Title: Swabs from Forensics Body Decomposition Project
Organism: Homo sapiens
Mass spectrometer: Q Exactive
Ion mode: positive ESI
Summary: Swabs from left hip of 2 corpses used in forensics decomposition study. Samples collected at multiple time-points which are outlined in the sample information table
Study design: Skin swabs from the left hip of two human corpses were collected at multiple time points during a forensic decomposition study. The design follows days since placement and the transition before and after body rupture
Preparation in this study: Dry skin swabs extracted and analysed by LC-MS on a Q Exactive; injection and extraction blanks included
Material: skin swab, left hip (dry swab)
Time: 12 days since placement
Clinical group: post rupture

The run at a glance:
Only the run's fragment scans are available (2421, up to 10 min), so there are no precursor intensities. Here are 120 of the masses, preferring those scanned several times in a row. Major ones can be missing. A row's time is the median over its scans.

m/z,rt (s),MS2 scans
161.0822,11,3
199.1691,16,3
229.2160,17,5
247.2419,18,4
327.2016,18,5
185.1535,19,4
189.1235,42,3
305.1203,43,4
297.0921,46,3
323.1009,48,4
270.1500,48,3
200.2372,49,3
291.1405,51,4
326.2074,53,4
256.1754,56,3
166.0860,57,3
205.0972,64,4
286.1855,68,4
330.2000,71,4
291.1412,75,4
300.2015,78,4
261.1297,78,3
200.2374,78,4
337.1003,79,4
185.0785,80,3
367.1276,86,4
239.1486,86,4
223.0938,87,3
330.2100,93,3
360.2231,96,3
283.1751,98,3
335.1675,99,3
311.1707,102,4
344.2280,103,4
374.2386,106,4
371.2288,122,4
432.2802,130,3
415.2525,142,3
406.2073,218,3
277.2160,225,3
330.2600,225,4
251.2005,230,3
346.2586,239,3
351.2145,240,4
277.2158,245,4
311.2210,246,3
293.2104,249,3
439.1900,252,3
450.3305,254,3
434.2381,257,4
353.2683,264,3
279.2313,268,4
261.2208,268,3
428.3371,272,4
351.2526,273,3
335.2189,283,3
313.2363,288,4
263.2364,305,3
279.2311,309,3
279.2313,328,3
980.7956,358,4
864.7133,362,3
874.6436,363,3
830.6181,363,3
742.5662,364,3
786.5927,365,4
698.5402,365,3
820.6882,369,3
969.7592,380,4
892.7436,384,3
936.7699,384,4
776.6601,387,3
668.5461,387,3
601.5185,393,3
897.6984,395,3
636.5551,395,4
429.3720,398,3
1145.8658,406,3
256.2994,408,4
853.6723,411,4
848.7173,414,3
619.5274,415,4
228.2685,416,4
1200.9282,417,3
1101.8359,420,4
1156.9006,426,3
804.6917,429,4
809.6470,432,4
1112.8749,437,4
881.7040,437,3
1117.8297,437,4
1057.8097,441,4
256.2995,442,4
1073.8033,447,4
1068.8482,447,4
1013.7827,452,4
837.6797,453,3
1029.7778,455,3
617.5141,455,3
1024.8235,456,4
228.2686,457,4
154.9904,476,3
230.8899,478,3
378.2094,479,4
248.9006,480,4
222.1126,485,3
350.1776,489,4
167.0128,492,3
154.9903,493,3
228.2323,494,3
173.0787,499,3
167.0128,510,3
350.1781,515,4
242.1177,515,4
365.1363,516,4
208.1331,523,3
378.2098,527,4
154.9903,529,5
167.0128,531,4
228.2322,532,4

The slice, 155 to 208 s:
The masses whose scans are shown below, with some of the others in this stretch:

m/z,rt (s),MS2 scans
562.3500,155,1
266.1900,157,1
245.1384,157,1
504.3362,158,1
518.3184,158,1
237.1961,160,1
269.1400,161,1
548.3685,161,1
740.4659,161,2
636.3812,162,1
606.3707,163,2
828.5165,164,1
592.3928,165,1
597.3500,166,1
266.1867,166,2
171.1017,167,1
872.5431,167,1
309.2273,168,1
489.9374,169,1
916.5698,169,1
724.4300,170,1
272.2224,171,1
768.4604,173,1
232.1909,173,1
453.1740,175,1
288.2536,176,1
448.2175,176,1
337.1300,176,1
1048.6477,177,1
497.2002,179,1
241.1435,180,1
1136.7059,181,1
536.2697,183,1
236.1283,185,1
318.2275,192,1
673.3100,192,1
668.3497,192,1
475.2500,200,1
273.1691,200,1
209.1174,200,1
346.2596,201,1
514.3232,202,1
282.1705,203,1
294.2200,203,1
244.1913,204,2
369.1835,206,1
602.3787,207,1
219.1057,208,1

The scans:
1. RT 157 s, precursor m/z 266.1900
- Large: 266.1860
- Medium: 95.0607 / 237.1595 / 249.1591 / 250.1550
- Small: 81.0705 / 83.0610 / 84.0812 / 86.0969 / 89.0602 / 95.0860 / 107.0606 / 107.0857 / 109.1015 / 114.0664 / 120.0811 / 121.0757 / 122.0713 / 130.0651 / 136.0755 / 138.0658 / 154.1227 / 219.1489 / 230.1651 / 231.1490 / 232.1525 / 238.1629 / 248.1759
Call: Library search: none. Formula: undetermined. Fragments with one fitting formula: 130.0651 C9H8N+, 109.1015 C8H13+, 107.0857 C8H11+, 95.0860 C7H11+, 89.0602 C4H9O2+, 86.0969 C5H12N+, 81.0705 C6H9+.

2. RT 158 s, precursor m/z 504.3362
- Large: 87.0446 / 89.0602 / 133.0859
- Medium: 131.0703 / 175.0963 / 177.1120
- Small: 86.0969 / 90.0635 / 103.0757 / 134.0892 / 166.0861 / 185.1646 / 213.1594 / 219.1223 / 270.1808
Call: [M+NH4]+ of C22H46O11; best candidate, uncertain: CCOCCOCCOCCOCCOCCOCCOCCOCCOCCOCCO. Confidence 0.60.
Possible structures for C22H46O11 [M+NH4]+ (probability):
- CCOCCOCCOCCOCCOCCOCCOCCOCCOCCOCCO 0.60
- OCCOCCOCCOCCOCCCCOCCOCCOCCOCCOCCO 0.03
- other 0.37
Assigned peaks:
- m/z 87.0446 C4H7O2+
- m/z 89.0602 C4H9O2+
- m/z 103.0757 C5H11O2+
- m/z 131.0703 C6H11O3+
- m/z 166.0861 C9H12NO2+
- m/z 175.0963 C8H15O4+
- m/z 177.1120 C8H17O4+
- m/z 219.1223 C10H19O5+

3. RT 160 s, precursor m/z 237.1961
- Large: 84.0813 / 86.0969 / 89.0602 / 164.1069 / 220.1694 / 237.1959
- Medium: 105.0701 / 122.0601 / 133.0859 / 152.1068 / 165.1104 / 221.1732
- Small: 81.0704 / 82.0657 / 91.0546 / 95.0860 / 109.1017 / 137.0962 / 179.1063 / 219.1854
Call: C14H25N2O+; most likely C14H24N2O as [M+H]+. No structure assigned. Confidence 0.81.
Assigned peaks:
- m/z 81.0704 C6H9+ loss of C8H16N2O
- m/z 82.0657 C5H8N+ loss of C9H17NO
- m/z 84.0813 C5H10N+ loss of C9H15NO
- m/z 86.0969 C5H12N+ loss of C9H13NO
- m/z 91.0546 C7H7+ loss of C7H18N2O
- m/z 95.0860 C7H11+ loss of C7H14N2O
- m/z 105.0701 C8H9+ loss of C6H16N2O
- m/z 109.1017 C8H13+ loss of C6H12N2O
- m/z 122.0601 C7H8NO+ loss of C7H17N
- m/z 137.0962 C9H13O+ loss of C5H12N2
- m/z 152.1068 C9H14NO+ loss of C5H11N
- m/z 164.1069 C10H14NO+ loss of C4H11N
- m/z 219.1854 C14H23N2+ loss of H2O
- m/z 220.1694 C14H22NO+ loss of NH3
- m/z 237.1959 precursor

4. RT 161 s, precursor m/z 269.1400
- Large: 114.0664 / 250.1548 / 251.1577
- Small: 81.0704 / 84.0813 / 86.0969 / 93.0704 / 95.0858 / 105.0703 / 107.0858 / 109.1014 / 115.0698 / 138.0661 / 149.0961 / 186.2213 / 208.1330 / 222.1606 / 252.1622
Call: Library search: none. Formula: undetermined. Fragments with one fitting formula: 138.0661 C6H8N3O+, 109.1014 C8H13+, 105.0703 C8H9+, 95.0858 C7H11+, 93.0704 C7H9+, 86.0969 C5H12N+, 84.0813 C5H10N+, 81.0704 C6H9+.

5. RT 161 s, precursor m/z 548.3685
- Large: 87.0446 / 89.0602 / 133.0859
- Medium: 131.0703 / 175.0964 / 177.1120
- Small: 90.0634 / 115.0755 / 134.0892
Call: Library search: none. Formula candidates: C28H55NO7P+ 0.14. Fragments with one fitting formula: 89.0602 C4H9O2+, 87.0446 C4H7O2+.

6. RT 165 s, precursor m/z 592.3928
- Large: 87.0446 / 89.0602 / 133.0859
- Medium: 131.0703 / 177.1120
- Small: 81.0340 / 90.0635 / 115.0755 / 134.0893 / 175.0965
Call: C26H58NO13+; most likely C26H54O13 as [M+NH4]+. No structure assigned. Confidence 0.75.
Possible structures for C26H54O13 [M+NH4]+ (probability):
- CCOCCOCCOCCOCCOCCOCCOCCOCCOCCOCCOCCOCCO 0.43
- OCCOCCOCCOCCOCCOCCCCOCCOCCOCCOCCOCCOCCO 0.05
- other 0.52
Assigned peaks:
- m/z 81.0340 C5H5O+
- m/z 87.0446 C4H7O2+
- m/z 89.0602 C4H9O2+
- m/z 115.0755 C6H11O2+
- m/z 131.0703 C6H11O3+
- m/z 175.0965 C8H15O4+
- m/z 177.1120 C8H17O4+

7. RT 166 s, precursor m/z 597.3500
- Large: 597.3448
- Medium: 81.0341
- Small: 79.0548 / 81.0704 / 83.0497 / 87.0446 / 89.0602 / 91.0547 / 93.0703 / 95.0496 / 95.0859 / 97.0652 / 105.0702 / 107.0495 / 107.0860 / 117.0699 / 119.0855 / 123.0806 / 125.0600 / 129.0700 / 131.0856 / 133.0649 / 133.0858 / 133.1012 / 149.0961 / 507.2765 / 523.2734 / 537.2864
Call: Elutes with scan 6, and together they fit one molecule, C26H54O13, as [M+NH4]+ there and [M+Na]+ here. Without that clue: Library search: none. Formula: undetermined. Fragments with one fitting formula: 131.0856 C10H11+, 129.0700 C10H9+, 125.0600 C7H9O2+, 119.0855 C9H11+, 117.0699 C9H9+, 107.0860 C8H11+, 107.0495 C7H7O+, 105.0702 C8H9+, 97.0652 C6H9O+, 95.0859 C7H11+, 95.0496 C6H7O+, 93.0703 C7H9+, 91.0547 C7H7+, 89.0602 C4H9O2+, 87.0446 C4H7O2+, 83.0497 C5H7O+, 81.0704 C6H9+, 81.0341 C5H5O+, 79.0548 C6H7+.

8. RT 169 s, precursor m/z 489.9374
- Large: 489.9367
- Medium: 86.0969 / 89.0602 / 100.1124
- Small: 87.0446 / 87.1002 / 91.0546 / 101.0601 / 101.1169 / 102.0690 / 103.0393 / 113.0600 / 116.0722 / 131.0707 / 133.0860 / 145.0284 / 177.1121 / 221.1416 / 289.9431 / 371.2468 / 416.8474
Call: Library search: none. Formula: undetermined. Fragments with one fitting formula: 131.0707 C6H11O3+, 113.0600 C6H9O2+, 103.0393 C4H7O3+, 101.0601 C5H9O2+, 100.1124 C6H14N+, 91.0546 C7H7+, 89.0602 C4H9O2+, 87.0446 C4H7O2+, 86.0969 C5H12N+.

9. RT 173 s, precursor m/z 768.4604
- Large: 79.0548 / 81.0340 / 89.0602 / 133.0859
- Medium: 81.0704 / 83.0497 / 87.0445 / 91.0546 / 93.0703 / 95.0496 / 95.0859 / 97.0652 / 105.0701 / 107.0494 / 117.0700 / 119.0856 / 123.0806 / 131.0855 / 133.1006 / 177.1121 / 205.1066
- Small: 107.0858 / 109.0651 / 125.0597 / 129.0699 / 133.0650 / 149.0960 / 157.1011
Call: Best ion formula, uncertain: C33H70NO18+. This scan alone may not settle the call. Confidence 0.65.
Possible structures for C33H66O18 [M+NH4]+ (probability):
- O=C(O)CCOCCOCCOCCOCCOCCOCCOCCOCCOCCOCCOCCOCCOCCOCCOCCO 0.11
- COC(=O)COCCOCCOCCOCCOCCOCCOCCOCCOCCOCCOCCOCCOCCOCCOCCO 0.09
- other 0.80
Assigned peaks:
- m/z 79.0548 C6H7+
- m/z 81.0340 C5H5O+
- m/z 81.0704 C6H9+
- m/z 83.0497 C5H7O+
- m/z 87.0445 C4H7O2+
- m/z 89.0602 C4H9O2+
- m/z 91.0546 C7H7+
- m/z 93.0703 C7H9+
- m/z 95.0496 C6H7O+
- m/z 95.0859 C7H11+
- m/z 97.0652 C6H9O+
- m/z 105.0701 C8H9+
- m/z 107.0494 C7H7O+
- m/z 107.0858 C8H11+
- m/z 109.0651 C7H9O+
- m/z 117.0700 C9H9+
- m/z 119.0856 C9H11+
- m/z 123.0806 C8H11O+
- m/z 125.0597 C7H9O2+
- m/z 129.0699 C10H9+
- m/z 131.0855 C10H11+
- m/z 133.0650 C9H9O+
- m/z 149.0960 C10H13O+
- m/z 157.1011 C12H13+
- m/z 177.1121 C8H17O4+
- m/z 205.1066 C9H17O5+

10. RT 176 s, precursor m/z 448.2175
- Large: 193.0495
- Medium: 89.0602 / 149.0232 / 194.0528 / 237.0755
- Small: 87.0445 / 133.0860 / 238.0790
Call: [M+NH4]+ of C20H30O10; a weak lead is O=C(OCCOCCOCCO)c1ccc(C(=O)OCCOCCOCCO)cc1 or something close to it. Confidence 0.51.
Possible structures for C20H30O10 [M+NH4]+ (probability):
- O=C(OCCOCCOCCO)c1ccc(C(=O)OCCOCCOCCO)cc1 0.18
- O=C(OCCOCCOCCO)c1ccccc1C(=O)OCCOCCOCCO 0.15
- other 0.67
Assigned peaks:
- m/z 87.0445 C4H7O2+
- m/z 89.0602 C4H9O2+
- m/z 149.0232 C8H5O3+
- m/z 193.0495 C10H9O4+
- m/z 237.0755 C12H13O5+

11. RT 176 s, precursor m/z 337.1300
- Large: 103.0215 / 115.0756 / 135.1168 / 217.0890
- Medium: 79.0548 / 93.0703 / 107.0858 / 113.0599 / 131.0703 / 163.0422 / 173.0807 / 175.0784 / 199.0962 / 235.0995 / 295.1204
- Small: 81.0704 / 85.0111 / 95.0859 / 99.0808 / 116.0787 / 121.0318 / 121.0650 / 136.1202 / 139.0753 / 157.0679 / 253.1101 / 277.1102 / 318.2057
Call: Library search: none. Formula candidates: C14H25O7S+ 0.43. Losses from the precursor: C2H2O to 295.1204, C6H10O5 to 175.0784. Fragments with one fitting formula: 135.1168 C10H15+, 115.0756 C6H11O2+, 113.0599 C6H9O2+, 107.0858 C8H11+, 99.0808 C6H11O+, 95.0859 C7H11+, 93.0703 C7H9+, 81.0704 C6H9+, 79.0548 C6H7+.

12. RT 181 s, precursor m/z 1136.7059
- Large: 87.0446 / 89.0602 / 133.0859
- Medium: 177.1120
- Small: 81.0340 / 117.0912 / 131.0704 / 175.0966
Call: [M+NH4]+ of C50H102O26; best candidate, uncertain: OCCOCCOCCOCCOCCOCCOCCOCCOCCOCCOCCOCCOCCOCCOCCOCCOCCOCCOCCOCCOCCOCCOCCOCCOCCO. Confidence 0.66.
Possible structures for C50H102O26 [M+NH4]+ (probability):
- OCCOCCOCCOCCOCCOCCOCCOCCOCCOCCOCCOCCOCCOCCOCCOCCOCCOCCOCCOCCOCCOCCOCCOCCOCCO 0.66
- other 0.34
Assigned peaks:
- m/z 81.0340 C5H5O+
- m/z 87.0446 C4H7O2+
- m/z 89.0602 C4H9O2+
- m/z 117.0912 C6H13O2+
- m/z 131.0704 C6H11O3+
- m/z 175.0966 C8H15O4+
- m/z 177.1120 C8H17O4+

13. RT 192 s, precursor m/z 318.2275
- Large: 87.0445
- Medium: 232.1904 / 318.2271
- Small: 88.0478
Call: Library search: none. Formula candidates: C16H32NO5+ 0.89. The first would be C16H31NO5 as [M+H]+. Assuming C16H32NO5+: fragment formulas: 232.1904 C12H26NO3+, 87.0445 C4H7O2+.

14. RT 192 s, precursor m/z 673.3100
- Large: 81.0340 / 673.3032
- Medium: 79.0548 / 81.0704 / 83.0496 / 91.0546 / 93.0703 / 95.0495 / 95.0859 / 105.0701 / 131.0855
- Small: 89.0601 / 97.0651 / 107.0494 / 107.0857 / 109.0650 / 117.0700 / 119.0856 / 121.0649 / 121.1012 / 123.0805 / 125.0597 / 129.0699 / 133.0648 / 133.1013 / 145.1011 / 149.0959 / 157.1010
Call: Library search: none. Formula candidates: C25H53O20+ 0.13. Fragments with one fitting formula: 157.1010 C12H13+, 145.1011 C11H13+, 131.0855 C10H11+, 129.0699 C10H9+, 119.0856 C9H11+, 117.0700 C9H9+, 109.0650 C7H9O+, 107.0857 C8H11+, 107.0494 C7H7O+, 105.0701 C8H9+, 97.0651 C6H9O+, 95.0859 C7H11+, 95.0495 C6H7O+, 93.0703 C7H9+, 91.0546 C7H7+, 89.0601 C4H9O2+, 83.0496 C5H7O+, 81.0704 C6H9+, 81.0340 C5H5O+, 79.0548 C6H7+.

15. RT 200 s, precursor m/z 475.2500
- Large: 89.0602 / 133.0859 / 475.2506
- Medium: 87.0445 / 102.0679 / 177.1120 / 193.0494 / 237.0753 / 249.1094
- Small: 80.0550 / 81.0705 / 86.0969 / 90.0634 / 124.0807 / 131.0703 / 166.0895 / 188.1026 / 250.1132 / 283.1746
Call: C21H40NaO10+; most likely C21H40O10 as [M+Na]+. No structure assigned. This ion alone may not settle the call. Confidence 0.89.
Assigned peaks:
- m/z 81.0705 C6H9+
- m/z 87.0445 C4H7O2+
- m/z 89.0602 C4H9O2+
- m/z 131.0703 C6H11O3+
- m/z 177.1120 C8H17O4+
- m/z 193.0494 C10H9O4+
- m/z 237.0753 C12H13O5+
- m/z 283.1746 C12H27O7+ loss of C9H13NaO3
- m/z 475.2506 precursor

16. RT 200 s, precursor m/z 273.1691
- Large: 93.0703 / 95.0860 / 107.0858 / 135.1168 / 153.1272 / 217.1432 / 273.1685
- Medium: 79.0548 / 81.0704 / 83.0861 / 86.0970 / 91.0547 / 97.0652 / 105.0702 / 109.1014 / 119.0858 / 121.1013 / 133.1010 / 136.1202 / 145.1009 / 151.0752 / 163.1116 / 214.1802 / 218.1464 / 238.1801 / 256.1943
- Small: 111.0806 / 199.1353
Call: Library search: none. Formula: undetermined. Fragments with one fitting formula: 135.1168 C10H15+, 119.0858 C9H11+, 111.0806 C7H11O+, 109.1014 C8H13+, 107.0858 C8H11+, 105.0702 C8H9+, 97.0652 C6H9O+, 95.0860 C7H11+, 93.0703 C7H9+, 91.0547 C7H7+, 86.0970 C5H12N+, 83.0861 C6H11+, 81.0704 C6H9+, 79.0548 C6H7+.

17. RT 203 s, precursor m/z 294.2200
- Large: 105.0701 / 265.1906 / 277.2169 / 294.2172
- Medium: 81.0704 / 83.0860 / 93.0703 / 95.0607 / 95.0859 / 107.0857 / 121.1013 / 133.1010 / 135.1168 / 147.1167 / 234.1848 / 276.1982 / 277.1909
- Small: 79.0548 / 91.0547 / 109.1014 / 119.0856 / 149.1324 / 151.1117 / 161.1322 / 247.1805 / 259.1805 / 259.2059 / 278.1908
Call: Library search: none. Formula: undetermined. Fragments with one fitting formula: 161.1322 C12H17+, 149.1324 C11H17+, 147.1167 C11H15+, 135.1168 C10H15+, 119.0856 C9H11+, 109.1014 C8H13+, 107.0857 C8H11+, 105.0701 C8H9+, 95.0859 C7H11+, 93.0703 C7H9+, 91.0547 C7H7+, 83.0860 C6H11+, 81.0704 C6H9+, 79.0548 C6H7+.

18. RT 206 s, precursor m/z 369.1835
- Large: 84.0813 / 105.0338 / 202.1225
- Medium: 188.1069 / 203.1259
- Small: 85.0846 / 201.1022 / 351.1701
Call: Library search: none. Formula candidates: C18H29N2O4S+ 0.33. Fragments with one fitting formula: 84.0813 C5H10N+.

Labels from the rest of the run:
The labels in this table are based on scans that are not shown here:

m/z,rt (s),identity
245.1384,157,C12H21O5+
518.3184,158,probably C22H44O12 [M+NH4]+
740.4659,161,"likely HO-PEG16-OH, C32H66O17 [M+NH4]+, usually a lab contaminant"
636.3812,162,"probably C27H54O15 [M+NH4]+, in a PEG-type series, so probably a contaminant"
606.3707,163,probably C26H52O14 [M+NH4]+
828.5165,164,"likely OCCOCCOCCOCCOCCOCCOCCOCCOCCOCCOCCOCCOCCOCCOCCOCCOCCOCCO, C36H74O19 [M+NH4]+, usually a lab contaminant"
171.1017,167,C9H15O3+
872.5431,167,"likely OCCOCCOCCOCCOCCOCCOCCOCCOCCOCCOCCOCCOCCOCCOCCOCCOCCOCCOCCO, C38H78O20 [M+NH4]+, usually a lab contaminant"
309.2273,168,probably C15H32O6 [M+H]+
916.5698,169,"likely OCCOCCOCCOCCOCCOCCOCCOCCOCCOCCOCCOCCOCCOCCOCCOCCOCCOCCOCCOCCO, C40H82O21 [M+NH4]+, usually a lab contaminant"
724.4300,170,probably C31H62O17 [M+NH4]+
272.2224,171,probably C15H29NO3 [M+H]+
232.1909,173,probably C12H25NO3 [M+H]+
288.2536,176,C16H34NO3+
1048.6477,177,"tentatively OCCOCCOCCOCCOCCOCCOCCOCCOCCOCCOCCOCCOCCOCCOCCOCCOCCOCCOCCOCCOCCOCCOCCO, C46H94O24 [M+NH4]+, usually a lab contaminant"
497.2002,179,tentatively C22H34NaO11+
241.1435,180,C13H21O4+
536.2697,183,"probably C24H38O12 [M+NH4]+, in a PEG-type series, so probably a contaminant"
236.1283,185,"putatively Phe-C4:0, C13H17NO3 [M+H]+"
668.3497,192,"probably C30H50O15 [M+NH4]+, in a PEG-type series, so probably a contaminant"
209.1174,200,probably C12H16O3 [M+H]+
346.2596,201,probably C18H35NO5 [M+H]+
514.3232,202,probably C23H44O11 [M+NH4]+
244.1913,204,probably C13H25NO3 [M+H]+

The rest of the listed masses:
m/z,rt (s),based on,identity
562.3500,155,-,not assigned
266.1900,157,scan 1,not assigned
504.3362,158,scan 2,"tentatively CCOCCOCCOCCOCCOCCOCCOCCOCCOCCOCCO, C22H46O11 [M+NH4]+, usually a lab contaminant"
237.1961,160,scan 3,probably C14H24N2O [M+H]+
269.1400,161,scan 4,not assigned
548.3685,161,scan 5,not assigned
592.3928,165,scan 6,probably C26H54O13 [M+NH4]+
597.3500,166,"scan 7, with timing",probably [M+Na]+ of the molecule that gives 592.3928 (C26H54O13)
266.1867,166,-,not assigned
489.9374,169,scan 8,not assigned
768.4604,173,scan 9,tentatively C33H70NO18+
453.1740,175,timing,"probably [M+Na]+ of the molecule that gives 448.2175 (tentatively O=C(OCCOCCOCCO)c1ccc(C(=O)OCCOCCOCCO)cc1 or an isomer), usually a lab contaminant"
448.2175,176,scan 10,"tentatively O=C(OCCOCCOCCO)c1ccc(C(=O)OCCOCCOCCO)cc1 or an isomer, C20H30O10 [M+NH4]+, usually a lab contaminant"
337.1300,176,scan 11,not assigned
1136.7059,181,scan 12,"tentatively OCCOCCOCCOCCOCCOCCOCCOCCOCCOCCOCCOCCOCCOCCOCCOCCOCCOCCOCCOCCOCCOCCOCCOCCOCCO, C50H102O26 [M+NH4]+, usually a lab contaminant"
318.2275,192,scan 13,not assigned
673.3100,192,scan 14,not assigned
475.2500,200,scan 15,probably C21H40O10 [M+Na]+
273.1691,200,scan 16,not assigned
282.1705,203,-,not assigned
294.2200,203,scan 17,not assigned
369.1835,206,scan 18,not assigned
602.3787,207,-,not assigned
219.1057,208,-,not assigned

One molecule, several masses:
- At 165 s, 2 masses probably come from one molecule, C26H54O13: 592.3928 [M+NH4]+ and 597.3500 [M+Na]+.
- At 176 s, 2 masses probably come from one molecule, tentatively O=C(OCCOCCOCCO)c1ccc(C(=O)OCCOCCOCCO)cc1 or an isomer (C20H30O10), usually a lab contaminant: 448.2175 [M+NH4]+ and 453.1740 [M+Na]+.